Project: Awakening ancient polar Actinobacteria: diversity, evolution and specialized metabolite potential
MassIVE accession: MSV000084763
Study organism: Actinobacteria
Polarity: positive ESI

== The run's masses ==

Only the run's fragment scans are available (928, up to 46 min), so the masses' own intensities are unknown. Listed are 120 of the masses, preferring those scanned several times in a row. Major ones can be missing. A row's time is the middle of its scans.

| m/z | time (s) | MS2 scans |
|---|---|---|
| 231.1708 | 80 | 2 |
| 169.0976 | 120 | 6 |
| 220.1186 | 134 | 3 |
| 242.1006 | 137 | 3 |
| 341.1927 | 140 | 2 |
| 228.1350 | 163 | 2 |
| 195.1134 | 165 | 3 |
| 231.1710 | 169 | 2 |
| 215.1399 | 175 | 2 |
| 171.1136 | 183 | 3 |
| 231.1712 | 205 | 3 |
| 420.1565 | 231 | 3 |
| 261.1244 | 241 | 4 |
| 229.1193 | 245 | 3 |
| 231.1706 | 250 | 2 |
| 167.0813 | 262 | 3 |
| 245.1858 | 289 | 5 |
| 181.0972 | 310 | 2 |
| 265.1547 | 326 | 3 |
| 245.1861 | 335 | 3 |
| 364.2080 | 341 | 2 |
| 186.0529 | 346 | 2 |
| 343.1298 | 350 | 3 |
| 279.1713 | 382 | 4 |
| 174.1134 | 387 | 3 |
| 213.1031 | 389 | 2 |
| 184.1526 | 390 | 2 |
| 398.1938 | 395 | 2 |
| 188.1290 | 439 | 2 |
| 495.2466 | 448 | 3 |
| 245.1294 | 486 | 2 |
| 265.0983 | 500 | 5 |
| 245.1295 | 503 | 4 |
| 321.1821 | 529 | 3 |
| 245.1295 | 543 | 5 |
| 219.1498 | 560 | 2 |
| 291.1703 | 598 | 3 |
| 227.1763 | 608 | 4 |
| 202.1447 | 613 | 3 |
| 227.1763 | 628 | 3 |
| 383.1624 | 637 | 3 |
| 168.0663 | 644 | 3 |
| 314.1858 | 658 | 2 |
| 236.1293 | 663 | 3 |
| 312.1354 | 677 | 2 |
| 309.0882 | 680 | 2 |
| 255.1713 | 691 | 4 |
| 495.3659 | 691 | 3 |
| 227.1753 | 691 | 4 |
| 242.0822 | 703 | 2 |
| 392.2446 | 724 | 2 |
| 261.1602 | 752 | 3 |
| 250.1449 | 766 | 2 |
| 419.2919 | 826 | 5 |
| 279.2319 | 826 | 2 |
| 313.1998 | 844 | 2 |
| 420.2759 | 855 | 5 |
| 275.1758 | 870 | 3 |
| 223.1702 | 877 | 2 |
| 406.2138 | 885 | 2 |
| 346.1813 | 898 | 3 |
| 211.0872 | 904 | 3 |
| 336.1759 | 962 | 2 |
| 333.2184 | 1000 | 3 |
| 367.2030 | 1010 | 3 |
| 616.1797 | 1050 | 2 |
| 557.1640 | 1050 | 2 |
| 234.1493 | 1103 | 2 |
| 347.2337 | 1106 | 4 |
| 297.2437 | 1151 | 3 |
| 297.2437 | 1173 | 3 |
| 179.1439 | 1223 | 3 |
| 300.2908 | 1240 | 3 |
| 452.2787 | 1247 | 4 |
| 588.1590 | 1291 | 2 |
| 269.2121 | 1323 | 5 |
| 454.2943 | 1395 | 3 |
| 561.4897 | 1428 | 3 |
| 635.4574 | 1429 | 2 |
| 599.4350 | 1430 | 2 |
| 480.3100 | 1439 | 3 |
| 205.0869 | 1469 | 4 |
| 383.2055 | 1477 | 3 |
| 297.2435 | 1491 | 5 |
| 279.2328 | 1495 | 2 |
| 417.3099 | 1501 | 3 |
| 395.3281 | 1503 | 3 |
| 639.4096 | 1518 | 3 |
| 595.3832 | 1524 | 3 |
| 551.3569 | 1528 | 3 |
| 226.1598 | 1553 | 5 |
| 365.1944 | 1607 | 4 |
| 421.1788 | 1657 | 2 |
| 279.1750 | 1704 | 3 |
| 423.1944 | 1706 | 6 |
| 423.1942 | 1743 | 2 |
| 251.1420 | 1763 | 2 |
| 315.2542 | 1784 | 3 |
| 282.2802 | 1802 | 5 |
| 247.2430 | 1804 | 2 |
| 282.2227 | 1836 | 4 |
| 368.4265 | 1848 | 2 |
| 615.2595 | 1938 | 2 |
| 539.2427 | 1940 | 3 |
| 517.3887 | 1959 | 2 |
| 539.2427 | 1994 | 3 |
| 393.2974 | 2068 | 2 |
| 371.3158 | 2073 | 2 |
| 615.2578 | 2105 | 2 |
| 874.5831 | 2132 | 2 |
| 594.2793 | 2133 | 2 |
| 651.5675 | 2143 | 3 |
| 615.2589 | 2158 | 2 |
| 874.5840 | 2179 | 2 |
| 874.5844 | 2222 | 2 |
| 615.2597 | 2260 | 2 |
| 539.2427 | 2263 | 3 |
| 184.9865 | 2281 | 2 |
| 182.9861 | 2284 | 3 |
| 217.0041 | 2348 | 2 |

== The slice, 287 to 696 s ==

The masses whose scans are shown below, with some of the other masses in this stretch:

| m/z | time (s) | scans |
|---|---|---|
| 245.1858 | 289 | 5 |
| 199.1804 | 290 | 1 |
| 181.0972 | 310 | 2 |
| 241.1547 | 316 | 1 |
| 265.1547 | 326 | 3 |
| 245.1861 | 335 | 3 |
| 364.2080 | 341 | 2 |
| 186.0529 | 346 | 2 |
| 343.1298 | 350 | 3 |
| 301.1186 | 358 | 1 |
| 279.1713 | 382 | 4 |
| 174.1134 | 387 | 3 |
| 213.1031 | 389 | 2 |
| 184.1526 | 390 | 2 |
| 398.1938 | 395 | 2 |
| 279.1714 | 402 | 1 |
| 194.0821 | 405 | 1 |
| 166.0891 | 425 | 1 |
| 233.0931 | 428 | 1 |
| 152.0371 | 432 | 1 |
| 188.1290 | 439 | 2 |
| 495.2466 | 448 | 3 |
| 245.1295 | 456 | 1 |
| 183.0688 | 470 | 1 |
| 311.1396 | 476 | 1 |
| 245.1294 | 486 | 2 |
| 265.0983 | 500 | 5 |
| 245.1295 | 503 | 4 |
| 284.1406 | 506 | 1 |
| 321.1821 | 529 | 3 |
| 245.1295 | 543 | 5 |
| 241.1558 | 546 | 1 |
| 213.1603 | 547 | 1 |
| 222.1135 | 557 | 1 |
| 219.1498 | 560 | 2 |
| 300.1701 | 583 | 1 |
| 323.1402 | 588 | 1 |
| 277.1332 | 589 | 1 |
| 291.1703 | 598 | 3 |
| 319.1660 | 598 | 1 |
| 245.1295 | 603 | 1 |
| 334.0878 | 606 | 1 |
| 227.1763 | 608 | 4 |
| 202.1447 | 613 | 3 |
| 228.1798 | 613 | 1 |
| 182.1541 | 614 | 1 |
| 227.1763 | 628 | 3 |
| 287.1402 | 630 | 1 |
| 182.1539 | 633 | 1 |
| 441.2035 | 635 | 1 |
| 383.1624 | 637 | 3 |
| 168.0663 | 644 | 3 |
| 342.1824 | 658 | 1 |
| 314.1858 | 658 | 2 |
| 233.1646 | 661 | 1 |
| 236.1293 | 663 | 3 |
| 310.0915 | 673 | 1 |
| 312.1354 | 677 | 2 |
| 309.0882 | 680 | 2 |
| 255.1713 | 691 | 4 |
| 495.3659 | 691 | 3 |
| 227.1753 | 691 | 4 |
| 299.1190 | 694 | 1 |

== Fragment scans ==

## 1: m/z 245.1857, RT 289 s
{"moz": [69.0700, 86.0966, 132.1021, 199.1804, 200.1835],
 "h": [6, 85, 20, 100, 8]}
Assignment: Likely formula C12H24N2O3 ([M+H]+, ion C12H25N2O3+). Likely class: Carboxylic acids and derivatives.
Chance of each structure for C12H24N2O3 [M+H]+: H-Leu-Ile-OH, CCC(C)C(NC(=O)C(N)CC(C)C)C(=O)O (7%) | Isoleucylisoleucine, CCC(C)C(N)C(=O)NC(C(=O)O)C(C)CC (7%) | Leucylleucine, CC(C)CC(N)C(=O)NC(CC(C)C)C(=O)O (5%) | H-Ile-Leu-OH, CCC(C)C(N)C(=O)NC(CC(C)C)C(=O)O (4%) | none of these (77%)
Annotated peaks: 69.0700 C5H9+ loss of C7H16N2O3 | 86.0966 C5H12N+ loss of C7H13NO3 | 132.1021 C6H14NO2+ loss of C6H11NO | 199.1804 C11H23N2O+ loss of CH2O2

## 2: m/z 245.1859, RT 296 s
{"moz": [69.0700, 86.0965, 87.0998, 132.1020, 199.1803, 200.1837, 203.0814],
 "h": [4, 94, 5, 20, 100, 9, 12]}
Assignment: Likely formula C12H24N2O3 ([M+H]+, ion C12H25N2O3+).
Chance of each structure for C12H24N2O3 [M+H]+: H-Leu-Ile-OH, CCC(C)C(NC(=O)C(N)CC(C)C)C(=O)O (7%) | Isoleucylisoleucine, CCC(C)C(N)C(=O)NC(C(=O)O)C(C)CC (7%) | Leucylleucine, CC(C)CC(N)C(=O)NC(CC(C)C)C(=O)O (5%) | H-Ile-Leu-OH, CCC(C)C(N)C(=O)NC(CC(C)C)C(=O)O (4%) | none of these (77%)
Annotated peaks: 69.0700 C5H9+ loss of C7H16N2O3 | 86.0965 C5H12N+ loss of C7H13NO3 | 132.1020 C6H14NO2+ loss of C6H11NO | 199.1803 C11H23N2O+ loss of CH2O2

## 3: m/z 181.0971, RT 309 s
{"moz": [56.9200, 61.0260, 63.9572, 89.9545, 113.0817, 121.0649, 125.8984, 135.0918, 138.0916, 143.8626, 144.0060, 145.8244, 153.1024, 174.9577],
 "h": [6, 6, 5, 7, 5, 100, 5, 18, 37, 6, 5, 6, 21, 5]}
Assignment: Losses from the precursor: CO to 153.1024, HNCO to 138.0916, CH2O2 to 135.0918. Small ions: 153.1024 C8H13N2O+, 138.0916 C8H12NO+, 135.0918 C8H11N2+, 121.0649 C8H9O+. Candidate ion formulas, none certain: C9H13N2O2+, score 0.18.

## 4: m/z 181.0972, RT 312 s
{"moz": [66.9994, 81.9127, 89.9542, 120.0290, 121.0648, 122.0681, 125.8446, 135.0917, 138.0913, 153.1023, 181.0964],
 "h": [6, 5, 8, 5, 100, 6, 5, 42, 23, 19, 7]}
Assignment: The ion is C9H13N2O2+.
Annotated peaks: 121.0648 C8H9O+ loss of CH4N2O | 135.0917 C8H11N2+ loss of CH2O2 | 138.0913 C8H12NO+ loss of HNCO | 153.1023 C8H13N2O+ loss of CO | 181.0964 precursor

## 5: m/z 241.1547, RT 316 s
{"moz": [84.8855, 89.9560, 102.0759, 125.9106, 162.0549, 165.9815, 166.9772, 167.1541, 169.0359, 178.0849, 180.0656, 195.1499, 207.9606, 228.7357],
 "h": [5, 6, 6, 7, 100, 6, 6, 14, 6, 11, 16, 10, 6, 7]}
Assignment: Tentative composition C12H21N2O3+. A better scan would help confirm this. Some main peaks are unassigned, so the spectrum may be mixed.

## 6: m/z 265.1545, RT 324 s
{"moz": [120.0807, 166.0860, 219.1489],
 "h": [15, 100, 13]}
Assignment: Likely formula C14H20N2O3 ([M+H]+, ion C14H21N2O3+).
Annotated peaks: 120.0807 C8H10N+ loss of C6H11NO3 | 166.0860 C9H12NO2+ loss of C5H9NO | 219.1489 C13H19N2O+ loss of CH2O2

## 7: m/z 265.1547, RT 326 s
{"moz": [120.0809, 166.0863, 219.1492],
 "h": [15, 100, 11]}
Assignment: Likely formula C14H20N2O3 ([M+H]+, ion C14H21N2O3+).
Annotated peaks: 120.0809 C8H10N+ loss of C6H11NO3 | 166.0863 C9H12NO2+ loss of C5H9NO | 219.1492 C13H19N2O+ loss of CH2O2

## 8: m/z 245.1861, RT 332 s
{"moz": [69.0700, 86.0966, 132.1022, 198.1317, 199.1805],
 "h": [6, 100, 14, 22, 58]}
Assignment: Likely formula C12H24N2O3 ([M+H]+, ion C12H25N2O3+).
Chance of each structure for C12H24N2O3 [M+H]+: H-Leu-Ile-OH, CCC(C)C(NC(=O)C(N)CC(C)C)C(=O)O (7%) | Isoleucylisoleucine, CCC(C)C(N)C(=O)NC(C(=O)O)C(C)CC (7%) | Leucylleucine, CC(C)CC(N)C(=O)NC(CC(C)C)C(=O)O (5%) | H-Ile-Leu-OH, CCC(C)C(N)C(=O)NC(CC(C)C)C(=O)O (4%) | none of these (77%)
Annotated peaks: 69.0700 C5H9+ loss of C7H16N2O3 | 86.0966 C5H12N+ loss of C7H13NO3 | 132.1022 C6H14NO2+ loss of C6H11NO | 199.1805 C11H23N2O+ loss of CH2O2

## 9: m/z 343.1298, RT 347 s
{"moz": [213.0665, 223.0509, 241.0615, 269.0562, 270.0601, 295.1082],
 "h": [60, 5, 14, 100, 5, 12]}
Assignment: Formula only (level 4): C18H18N2O5, [M+H]+.
Annotated peaks: 213.0665 C12H9N2O2+ loss of C6H10O3 | 223.0509 C13H7N2O2+ loss of C5H12O3 | 241.0615 C13H9N2O3+ loss of C5H10O2 | 269.0562 C14H9N2O4+ loss of C4H10O | 295.1082 C17H15N2O3+ loss of CH4O2

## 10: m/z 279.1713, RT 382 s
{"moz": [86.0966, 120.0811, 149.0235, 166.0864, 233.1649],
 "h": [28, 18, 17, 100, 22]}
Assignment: Likely formula C15H22N2O3 ([M+H]+, ion C15H23N2O3+). Likely class: Carboxylic acids and derivatives.
Chance of each structure for C15H22N2O3 [M+H]+: H-Ile-Phe, CCC(C)C(N)C(=O)NC(Cc1ccccc1)C(=O)O (7%) | H-Leu-Phe-OH, CC(C)CC(N)C(=O)NC(Cc1ccccc1)C(=O)O (5%) | none of these (88%)
Annotated peaks: 86.0966 C5H12N+ loss of C10H11NO3 | 120.0811 C8H10N+ loss of C7H13NO3 | 149.0235 C8H5O3+ loss of C7H18N2 | 166.0864 C9H12NO2+ loss of C6H11NO | 233.1649 C14H21N2O+ loss of CH2O2

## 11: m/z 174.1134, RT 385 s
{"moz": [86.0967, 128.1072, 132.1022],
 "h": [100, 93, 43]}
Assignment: The ion is C8H16NO3+. Likely class: Carboxylic acids and derivatives.
Annotated peaks: 86.0967 C5H12N+ loss of C3H4O3 | 128.1072 C7H14NO+ loss of CH2O2 | 132.1022 C6H14NO2+ loss of C2H2O

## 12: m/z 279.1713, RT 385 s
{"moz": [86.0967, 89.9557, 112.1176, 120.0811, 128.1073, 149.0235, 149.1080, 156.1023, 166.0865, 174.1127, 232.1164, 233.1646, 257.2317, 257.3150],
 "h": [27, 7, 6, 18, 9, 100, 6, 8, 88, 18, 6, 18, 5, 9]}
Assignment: Likely formula C15H22N2O3 ([M+H]+, ion C15H23N2O3+).
Chance of each structure for C15H22N2O3 [M+H]+: H-Ile-Phe, CCC(C)C(N)C(=O)NC(Cc1ccccc1)C(=O)O (13%) | H-Leu-Phe-OH, CC(C)CC(N)C(=O)NC(Cc1ccccc1)C(=O)O (10%) | none of these (77%)
Annotated peaks: 86.0967 C5H12N+ loss of C10H11NO3 | 120.0811 C8H10N+ loss of C7H13NO3 | 128.1073 C7H14NO+ loss of C8H9NO2 | 149.0235 C8H5O3+ loss of C7H18N2 | 149.1080 C9H13N2+ loss of C6H10O3 | 156.1023 C8H14NO2+ loss of C7H9NO | 166.0865 C9H12NO2+ loss of C6H11NO | 174.1127 C8H16NO3+ loss of C7H7N | 233.1646 C14H21N2O+ loss of CH2O2

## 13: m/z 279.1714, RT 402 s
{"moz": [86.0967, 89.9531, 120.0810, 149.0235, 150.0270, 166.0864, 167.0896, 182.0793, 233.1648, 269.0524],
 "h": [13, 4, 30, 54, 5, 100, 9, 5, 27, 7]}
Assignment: Likely formula C15H22N2O3 ([M+H]+, ion C15H23N2O3+).
Annotated peaks: 86.0967 C5H12N+ loss of C10H11NO3 | 120.0810 C8H10N+ loss of C7H13NO3 | 149.0235 C8H5O3+ loss of C7H18N2 | 166.0864 C9H12NO2+ loss of C6H11NO | 233.1648 C14H21N2O+ loss of CH2O2

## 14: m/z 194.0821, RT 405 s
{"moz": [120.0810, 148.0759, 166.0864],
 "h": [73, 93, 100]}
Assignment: [M+H]+ of C10H11NO3, probably N-Formyl-phenylalanine, O=CNC(Cc1ccccc1)C(=O)O.
Chance of each structure for C10H11NO3 [M+H]+: N-Formyl-phenylalanine, O=CNC(Cc1ccccc1)C(=O)O (76%) | N-formyl-2-hydroxy-3-phenylpropanamide, O=CNC(=O)C(O)Cc1ccccc1 (3%) | none of these (21%)
Annotated peaks: 120.0810 C8H10N+ phenylalanine immonium | 148.0759 C9H10NO+ loss of CH2O2 | 166.0864 C9H12NO2+ loss of CO

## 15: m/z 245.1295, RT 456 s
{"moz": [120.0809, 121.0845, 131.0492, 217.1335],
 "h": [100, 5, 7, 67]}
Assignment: cyclo(L-Phe-D-Pro), O=C1NC(Cc2ccccc2)C(=O)N2CCCC12 or a close isomer (C14H16N2O2, [M+H]+).
Annotated peaks: 120.0809 C8H10N+ loss of C6H7NO2 | 131.0492 C9H7O+ loss of C5H10N2O | 217.1335 C13H17N2O+ loss of CO

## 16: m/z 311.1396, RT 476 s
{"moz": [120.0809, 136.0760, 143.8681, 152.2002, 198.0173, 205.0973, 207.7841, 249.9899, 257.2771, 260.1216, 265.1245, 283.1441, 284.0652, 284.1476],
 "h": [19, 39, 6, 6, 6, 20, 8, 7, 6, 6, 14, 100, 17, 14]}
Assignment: Losses from the precursor: CO to 283.1441. Small ions: 136.0760 C8H10NO+, 120.0809 C8H10N+. Commonly read as 136.0760 (tyrosine immonium), 120.0809 (phenylalanine immonium), though other structures fit. Candidate ion formulas, none certain: C18H19N2O3+, score 0.43.

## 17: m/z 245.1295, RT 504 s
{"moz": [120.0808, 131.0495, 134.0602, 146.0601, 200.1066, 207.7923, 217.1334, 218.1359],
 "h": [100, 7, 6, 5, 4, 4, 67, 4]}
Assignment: cyclo(L-Phe-D-Pro), O=C1NC(Cc2ccccc2)C(=O)N2CCCC12 or a close isomer (C14H16N2O2, [M+H]+).
Annotated peaks: 120.0808 C8H10N+ loss of C6H7NO2 | 131.0495 C9H7O+ loss of C5H10N2O | 134.0602 C8H8NO+ loss of C6H9NO | 146.0601 C9H8NO+ loss of C5H9NO | 200.1066 C13H14NO+ loss of CH3NO | 217.1334 C13H17N2O+ loss of CO

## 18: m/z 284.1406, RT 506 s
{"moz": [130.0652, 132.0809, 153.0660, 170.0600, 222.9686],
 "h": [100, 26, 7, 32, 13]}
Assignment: cyclo(L-Trp-L-Pro), O=C1NC(Cc2c[nH]c3ccccc23)C(=O)N2CCCC12 or a close isomer (C16H17N3O2, [M+H]+). Likely class: Carboxylic acids and derivatives.
Annotated peaks: 130.0652 C9H8N+ loss of C7H10N2O2 | 132.0809 C9H10N+ loss of C7H8N2O2 | 153.0660 C7H9N2O2+ loss of C9H9N | 170.0600 C11H8NO+ loss of C5H10N2O

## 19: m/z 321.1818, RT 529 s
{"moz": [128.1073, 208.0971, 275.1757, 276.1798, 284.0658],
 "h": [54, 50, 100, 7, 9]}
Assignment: Likely formula C17H24N2O4 ([M+H]+, ion C17H25N2O4+).
Annotated peaks: 128.1073 C7H14NO+ loss of C10H11NO3 | 208.0971 C11H14NO3+ loss of C6H11NO | 275.1757 C16H23N2O2+ loss of CH2O2

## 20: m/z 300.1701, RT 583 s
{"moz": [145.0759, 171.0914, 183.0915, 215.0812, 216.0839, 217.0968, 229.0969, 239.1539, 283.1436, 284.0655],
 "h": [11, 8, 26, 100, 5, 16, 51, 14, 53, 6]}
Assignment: Likely formula C17H21N3O2 ([M+H]+, ion C17H22N3O2+).
Annotated peaks: 145.0759 C9H9N2+ loss of C8H13NO2 | 171.0914 C11H11N2+ loss of C6H11NO2 | 183.0915 C12H11N2+ loss of C5H11NO2 | 215.0812 C12H11N2O2+ loss of C5H11N | 217.0968 C12H13N2O2+ loss of C5H9N | 229.0969 C13H13N2O2+ loss of C4H9N | 239.1539 C16H19N2+ loss of CH3NO2 | 283.1436 C17H19N2O2+ loss of NH3

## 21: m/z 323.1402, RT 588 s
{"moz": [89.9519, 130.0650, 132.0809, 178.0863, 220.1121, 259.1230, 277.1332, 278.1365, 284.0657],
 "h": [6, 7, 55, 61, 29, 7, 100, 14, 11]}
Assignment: Likely formula C19H18N2O3 ([M+H]+, ion C19H19N2O3+). Likely class: Carboxylic acids and derivatives.
Annotated peaks: 130.0650 C9H8N+ loss of C10H11NO3 | 132.0809 C9H10N+ loss of C10H9NO3 | 178.0863 C10H12NO2+ loss of C9H7NO | 220.1121 C16H14N+ loss of C3H5NO3 | 259.1230 C18H15N2+ loss of CH2O2 + H2O | 277.1332 C18H17N2O+ loss of CH2O2

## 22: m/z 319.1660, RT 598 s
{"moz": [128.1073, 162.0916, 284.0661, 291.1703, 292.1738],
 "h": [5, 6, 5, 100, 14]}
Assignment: Losses from the precursor: CO to 291.1703. Small ions: 128.1073 C7H14NO+. Candidate ion formulas, none certain: C17H23N2O4+, score 0.09.

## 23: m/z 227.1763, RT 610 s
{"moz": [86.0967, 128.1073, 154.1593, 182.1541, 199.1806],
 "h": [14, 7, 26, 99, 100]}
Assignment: Likely formula C12H22N2O2 ([M+H]+, ion C12H23N2O2+).
Chance of each structure for C12H22N2O2 [M+H]+: Cyclo(L-leucyl-leucyl), CC(C)CC1NC(=O)C(CC(C)C)NC1=O (28%) | Cyclo-(Leu-Ile), CCC(C)C1N=C(O)C(CC(C)C)N=C1O (14%) | cyclo(L-isoleucyl-isoleucyl), CCC(C)C1NC(=O)C(C(C)CC)NC1=O (7%) | none of these (51%)
Annotated peaks: 86.0967 C5H12N+ loss of C7H11NO2 | 128.1073 C7H14NO+ loss of C5H9NO | 154.1593 C10H20N+ loss of C2H3NO2 | 182.1541 C11H20NO+ loss of CH3NO | 199.1806 C11H23N2O+ loss of CO

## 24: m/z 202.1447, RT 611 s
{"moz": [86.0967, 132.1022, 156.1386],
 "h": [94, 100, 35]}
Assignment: Likely formula C10H19NO3 ([M+H]+, ion C10H20NO3+).
Annotated peaks: 86.0967 C5H12N+ loss of C5H8O3 | 132.1022 C6H14NO2+ loss of C4H6O | 156.1386 C9H18NO+ loss of CH2O2

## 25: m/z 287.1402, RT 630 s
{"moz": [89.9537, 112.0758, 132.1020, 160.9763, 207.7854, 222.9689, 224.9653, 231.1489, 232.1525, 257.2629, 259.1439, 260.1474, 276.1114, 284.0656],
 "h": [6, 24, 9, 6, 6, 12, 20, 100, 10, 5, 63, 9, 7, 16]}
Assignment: Tentative composition C16H19N2O3+.
Annotated peaks: 112.0758 C6H10NO+ loss of C10H9NO2 | 132.1020 C6H14NO2+ loss of C10H5NO | 231.1489 C14H19N2O+ loss of C2O2 | 259.1439 C15H19N2O2+ loss of CO

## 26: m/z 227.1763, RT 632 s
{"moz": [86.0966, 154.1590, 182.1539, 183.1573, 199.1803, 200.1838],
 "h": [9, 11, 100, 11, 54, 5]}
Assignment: Likely formula C12H22N2O2 ([M+H]+, ion C12H23N2O2+).
Chance of each structure for C12H22N2O2 [M+H]+: Cyclo(L-leucyl-leucyl), CC(C)CC1NC(=O)C(CC(C)C)NC1=O (28%) | Cyclo-(Leu-Ile), CCC(C)C1N=C(O)C(CC(C)C)N=C1O (14%) | cyclo(L-isoleucyl-isoleucyl), CCC(C)C1NC(=O)C(C(C)CC)NC1=O (7%) | none of these (51%)
Annotated peaks: 86.0966 C5H12N+ loss of C7H11NO2 | 154.1590 C10H20N+ loss of C2H3NO2 | 182.1539 C11H20NO+ loss of CH3NO | 199.1803 C11H23N2O+ loss of CO

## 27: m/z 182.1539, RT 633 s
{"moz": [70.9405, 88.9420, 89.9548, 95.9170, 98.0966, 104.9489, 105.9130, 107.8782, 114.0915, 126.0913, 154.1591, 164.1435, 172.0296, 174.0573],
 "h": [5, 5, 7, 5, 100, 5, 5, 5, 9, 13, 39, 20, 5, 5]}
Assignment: The ion is C11H20NO+. May be an in-source fragment.
Annotated peaks: 98.0966 C6H12N+ loss of C5H8O | 114.0915 C6H12NO+ loss of C5H8 | 126.0913 C7H12NO+ loss of C4H8 | 154.1591 C10H20N+ loss of CO | 164.1435 C11H18N+ loss of H2O

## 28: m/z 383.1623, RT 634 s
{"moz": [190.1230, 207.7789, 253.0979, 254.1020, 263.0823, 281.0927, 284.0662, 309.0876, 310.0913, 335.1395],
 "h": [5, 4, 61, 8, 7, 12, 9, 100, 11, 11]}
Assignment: Candidate ion formulas, none certain: C21H23N2O5+, score 0.29.

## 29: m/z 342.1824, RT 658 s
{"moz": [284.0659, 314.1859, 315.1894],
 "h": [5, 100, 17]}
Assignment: Losses from the precursor: CO to 314.1859. Candidate ion formulas, none certain: C19H24N3O3+, score 0.11.

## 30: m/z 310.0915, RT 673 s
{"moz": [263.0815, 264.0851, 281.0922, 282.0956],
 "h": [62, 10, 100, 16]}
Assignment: Tentative composition C17H13N2O4+. What was isolated is the M+1 isotope of that ion.

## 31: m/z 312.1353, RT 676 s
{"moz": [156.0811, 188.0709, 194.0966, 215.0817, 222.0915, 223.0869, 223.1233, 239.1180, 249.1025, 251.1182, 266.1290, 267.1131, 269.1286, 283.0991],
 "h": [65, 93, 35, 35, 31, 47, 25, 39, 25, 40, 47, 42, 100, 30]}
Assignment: Likely formula C17H17N3O3 ([M+H]+, ion C17H18N3O3+).
Annotated peaks: 156.0811 C11H10N+ loss of C6H8N2O3 | 188.0709 C11H10NO2+ loss of C6H8N2O | 194.0966 C14H12N+ loss of C3H6N2O3 | 215.0817 C12H11N2O2+ loss of C5H7NO | 222.0915 C15H12NO+ loss of C2H6N2O2 | 223.0869 C14H11N2O+ loss of C3H7NO2 | 223.1233 C15H15N2+ loss of C2H3NO3 | 239.1180 C15H15N2O+ loss of C2H3NO2 | 249.1025 C16H13N2O+ loss of CH5NO2 | 251.1182 C16H15N2O+ loss of CH3NO2 | 266.1290 C16H16N3O+ loss of CH2O2 | 267.1131 C16H15N2O2+ loss of CH3NO | 269.1286 C16H17N2O2+ loss of HNCO

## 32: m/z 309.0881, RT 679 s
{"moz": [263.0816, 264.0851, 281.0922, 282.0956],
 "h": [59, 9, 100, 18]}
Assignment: [M+H]+ of C17H12N2O4, probably Flazin, O=C(O)c1cc2c([nH]c3ccccc32)c(-c2ccc(CO)o2)n1.
Chance of each structure for C17H12N2O4 [M+H]+: Flazin, O=C(O)c1cc2c([nH]c3ccccc32)c(-c2ccc(CO)o2)n1 (76%) | none of these (24%)
Annotated peaks: 263.0816 C16H11N2O2+ loss of CH2O2 | 281.0922 C16H13N2O3+ loss of CO

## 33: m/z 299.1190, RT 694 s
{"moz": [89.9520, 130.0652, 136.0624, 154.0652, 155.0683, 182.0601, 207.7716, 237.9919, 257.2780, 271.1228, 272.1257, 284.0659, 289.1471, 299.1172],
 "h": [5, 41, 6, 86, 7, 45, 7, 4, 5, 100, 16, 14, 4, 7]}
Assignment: The ion is C20H15N2O+.
Annotated peaks: 130.0652 C9H8N+ loss of C11H7NO | 154.0652 C11H8N+ loss of C9H7NO | 182.0601 C12H8NO+ loss of C8H7N | 271.1228 C19H15N2+ loss of CO | 299.1172 precursor

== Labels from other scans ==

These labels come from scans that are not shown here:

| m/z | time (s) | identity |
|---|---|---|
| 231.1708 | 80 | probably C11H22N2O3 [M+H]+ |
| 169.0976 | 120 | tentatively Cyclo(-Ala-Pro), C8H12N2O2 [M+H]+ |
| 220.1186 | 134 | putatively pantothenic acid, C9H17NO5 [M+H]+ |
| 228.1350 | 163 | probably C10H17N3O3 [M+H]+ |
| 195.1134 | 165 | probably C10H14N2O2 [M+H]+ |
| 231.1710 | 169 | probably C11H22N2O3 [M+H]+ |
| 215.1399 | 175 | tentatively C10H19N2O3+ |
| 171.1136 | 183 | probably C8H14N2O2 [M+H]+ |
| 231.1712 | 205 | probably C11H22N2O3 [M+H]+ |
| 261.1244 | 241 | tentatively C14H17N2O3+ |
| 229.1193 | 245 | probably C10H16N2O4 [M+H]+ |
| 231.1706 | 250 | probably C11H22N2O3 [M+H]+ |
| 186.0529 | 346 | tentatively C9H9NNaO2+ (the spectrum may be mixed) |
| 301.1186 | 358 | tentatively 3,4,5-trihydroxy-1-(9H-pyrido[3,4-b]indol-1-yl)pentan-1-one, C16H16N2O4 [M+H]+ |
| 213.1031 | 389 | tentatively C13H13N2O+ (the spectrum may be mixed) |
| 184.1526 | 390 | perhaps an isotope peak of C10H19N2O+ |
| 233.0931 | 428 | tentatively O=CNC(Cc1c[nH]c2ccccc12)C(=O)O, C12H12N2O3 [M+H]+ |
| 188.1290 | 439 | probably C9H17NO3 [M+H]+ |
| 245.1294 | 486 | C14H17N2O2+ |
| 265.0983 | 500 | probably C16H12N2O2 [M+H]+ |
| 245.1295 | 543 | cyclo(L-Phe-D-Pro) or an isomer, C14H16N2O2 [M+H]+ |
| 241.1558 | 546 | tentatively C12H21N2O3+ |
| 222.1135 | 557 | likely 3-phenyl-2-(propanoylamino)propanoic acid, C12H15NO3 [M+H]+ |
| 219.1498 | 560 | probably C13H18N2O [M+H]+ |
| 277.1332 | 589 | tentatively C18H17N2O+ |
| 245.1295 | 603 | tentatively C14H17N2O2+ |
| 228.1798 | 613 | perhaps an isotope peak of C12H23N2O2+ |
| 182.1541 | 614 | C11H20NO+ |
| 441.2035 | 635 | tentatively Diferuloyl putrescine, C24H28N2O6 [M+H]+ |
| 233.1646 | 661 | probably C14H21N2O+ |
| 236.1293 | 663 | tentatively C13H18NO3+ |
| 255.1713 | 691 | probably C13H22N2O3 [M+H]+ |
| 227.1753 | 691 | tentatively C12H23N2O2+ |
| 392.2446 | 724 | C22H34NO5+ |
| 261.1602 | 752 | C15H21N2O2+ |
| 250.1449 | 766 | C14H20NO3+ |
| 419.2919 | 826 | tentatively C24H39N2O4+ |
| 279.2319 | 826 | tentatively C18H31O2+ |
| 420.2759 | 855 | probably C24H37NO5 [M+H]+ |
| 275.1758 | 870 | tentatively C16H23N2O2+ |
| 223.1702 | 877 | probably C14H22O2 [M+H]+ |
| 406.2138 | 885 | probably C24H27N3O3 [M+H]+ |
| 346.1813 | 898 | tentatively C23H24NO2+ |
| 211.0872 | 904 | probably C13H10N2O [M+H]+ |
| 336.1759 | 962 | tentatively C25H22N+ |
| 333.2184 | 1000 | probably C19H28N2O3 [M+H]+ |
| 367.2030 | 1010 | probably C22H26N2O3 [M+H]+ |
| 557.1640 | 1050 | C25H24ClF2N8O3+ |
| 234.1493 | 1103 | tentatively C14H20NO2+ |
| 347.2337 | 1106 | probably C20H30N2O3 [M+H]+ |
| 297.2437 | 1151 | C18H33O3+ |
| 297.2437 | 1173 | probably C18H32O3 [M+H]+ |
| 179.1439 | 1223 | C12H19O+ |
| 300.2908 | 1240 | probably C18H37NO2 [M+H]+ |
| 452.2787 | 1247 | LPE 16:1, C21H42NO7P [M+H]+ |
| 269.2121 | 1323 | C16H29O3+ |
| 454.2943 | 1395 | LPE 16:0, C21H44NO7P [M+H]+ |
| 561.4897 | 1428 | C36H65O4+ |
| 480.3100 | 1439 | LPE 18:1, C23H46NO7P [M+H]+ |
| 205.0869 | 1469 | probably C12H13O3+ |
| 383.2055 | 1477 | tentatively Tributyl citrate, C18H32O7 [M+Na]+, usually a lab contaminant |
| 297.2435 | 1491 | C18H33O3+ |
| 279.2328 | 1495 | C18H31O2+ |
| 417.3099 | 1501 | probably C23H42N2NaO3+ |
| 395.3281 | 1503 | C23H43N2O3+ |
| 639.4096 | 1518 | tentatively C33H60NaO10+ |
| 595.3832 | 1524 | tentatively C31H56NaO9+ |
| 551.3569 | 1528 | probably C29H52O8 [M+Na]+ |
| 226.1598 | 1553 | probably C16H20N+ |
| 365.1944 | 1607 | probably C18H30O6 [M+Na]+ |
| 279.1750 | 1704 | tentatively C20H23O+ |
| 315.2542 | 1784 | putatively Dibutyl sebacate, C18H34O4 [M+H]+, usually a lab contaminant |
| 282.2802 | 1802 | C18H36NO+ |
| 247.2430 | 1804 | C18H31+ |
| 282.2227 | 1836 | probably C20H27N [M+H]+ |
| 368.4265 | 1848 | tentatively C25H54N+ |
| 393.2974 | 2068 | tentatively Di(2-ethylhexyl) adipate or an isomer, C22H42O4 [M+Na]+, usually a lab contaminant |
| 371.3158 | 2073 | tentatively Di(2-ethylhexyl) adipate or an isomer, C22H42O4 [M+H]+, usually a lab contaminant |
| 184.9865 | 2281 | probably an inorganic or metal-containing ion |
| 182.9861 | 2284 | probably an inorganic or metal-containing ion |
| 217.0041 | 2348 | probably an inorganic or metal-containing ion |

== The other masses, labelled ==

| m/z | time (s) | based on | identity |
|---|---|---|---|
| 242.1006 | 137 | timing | probably [M+Na]+ of the molecule that gives 220.1186 (putatively pantothenic acid) |
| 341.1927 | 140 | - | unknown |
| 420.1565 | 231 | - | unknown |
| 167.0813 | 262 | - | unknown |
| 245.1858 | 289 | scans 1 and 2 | probably C12H24N2O3 [M+H]+ |
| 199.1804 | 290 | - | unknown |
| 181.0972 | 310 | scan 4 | C9H13N2O2+ |
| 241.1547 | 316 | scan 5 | tentatively C12H21N2O3+ (the spectrum may be mixed) |
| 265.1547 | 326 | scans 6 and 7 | probably C14H20N2O3 [M+H]+ |
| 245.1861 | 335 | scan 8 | probably C12H24N2O3 [M+H]+ |
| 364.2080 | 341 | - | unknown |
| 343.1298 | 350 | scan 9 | probably C18H18N2O5 [M+H]+ |
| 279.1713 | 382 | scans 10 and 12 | probably C15H22N2O3 [M+H]+ |
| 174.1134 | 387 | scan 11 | C8H16NO3+ |
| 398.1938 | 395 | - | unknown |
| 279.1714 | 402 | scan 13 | probably C15H22N2O3 [M+H]+ |
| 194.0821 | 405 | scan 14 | likely N-Formyl-phenylalanine, C10H11NO3 [M+H]+ |
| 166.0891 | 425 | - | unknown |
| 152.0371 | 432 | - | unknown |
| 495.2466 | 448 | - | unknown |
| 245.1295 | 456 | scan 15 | cyclo(L-Phe-D-Pro) or an isomer, C14H16N2O2 [M+H]+ |
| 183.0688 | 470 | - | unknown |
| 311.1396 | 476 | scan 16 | unknown |
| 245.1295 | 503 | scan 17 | cyclo(L-Phe-D-Pro) or an isomer, C14H16N2O2 [M+H]+ |
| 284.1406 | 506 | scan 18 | cyclo(L-Trp-L-Pro) or an isomer, C16H17N3O2 [M+H]+ |
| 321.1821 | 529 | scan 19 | probably C17H24N2O4 [M+H]+ |
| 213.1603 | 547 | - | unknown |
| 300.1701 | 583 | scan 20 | probably C17H21N3O2 [M+H]+ |
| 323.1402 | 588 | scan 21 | probably C19H18N2O3 [M+H]+ |
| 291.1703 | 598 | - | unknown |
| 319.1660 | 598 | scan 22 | unknown |
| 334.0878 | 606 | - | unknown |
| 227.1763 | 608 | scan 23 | probably C12H22N2O2 [M+H]+ |
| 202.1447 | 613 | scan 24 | probably C10H19NO3 [M+H]+ |
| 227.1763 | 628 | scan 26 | probably C12H22N2O2 [M+H]+ |
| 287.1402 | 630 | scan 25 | tentatively C16H19N2O3+ |
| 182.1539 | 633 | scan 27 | probably C11H20NO+ |
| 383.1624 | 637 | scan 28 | unknown |
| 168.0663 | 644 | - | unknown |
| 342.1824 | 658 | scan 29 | unknown |
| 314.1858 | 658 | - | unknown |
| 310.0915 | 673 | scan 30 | perhaps an isotope peak of C17H13N2O4+ |
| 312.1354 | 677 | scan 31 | probably C17H17N3O3 [M+H]+ |
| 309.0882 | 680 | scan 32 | likely Flazin, C17H12N2O4 [M+H]+ |
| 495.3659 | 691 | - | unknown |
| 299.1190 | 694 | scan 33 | C20H15N2O+ |
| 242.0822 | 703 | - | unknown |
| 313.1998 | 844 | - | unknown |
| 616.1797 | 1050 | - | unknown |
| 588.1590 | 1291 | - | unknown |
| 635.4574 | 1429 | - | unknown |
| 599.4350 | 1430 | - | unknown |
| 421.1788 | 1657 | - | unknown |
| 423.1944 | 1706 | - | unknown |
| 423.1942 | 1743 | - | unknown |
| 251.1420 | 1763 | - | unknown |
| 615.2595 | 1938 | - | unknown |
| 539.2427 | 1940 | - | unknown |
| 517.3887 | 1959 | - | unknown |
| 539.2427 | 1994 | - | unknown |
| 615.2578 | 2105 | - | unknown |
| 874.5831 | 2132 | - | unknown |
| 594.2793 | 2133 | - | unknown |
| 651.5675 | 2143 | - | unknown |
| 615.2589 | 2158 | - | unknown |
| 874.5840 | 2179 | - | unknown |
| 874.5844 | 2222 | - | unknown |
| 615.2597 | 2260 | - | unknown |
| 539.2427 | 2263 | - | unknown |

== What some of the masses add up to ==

- At 134 s, 2 masses probably come from one molecule, putatively pantothenic acid (C9H17NO5): 220.1186 [M+H]+ and 242.1006 [M+Na]+.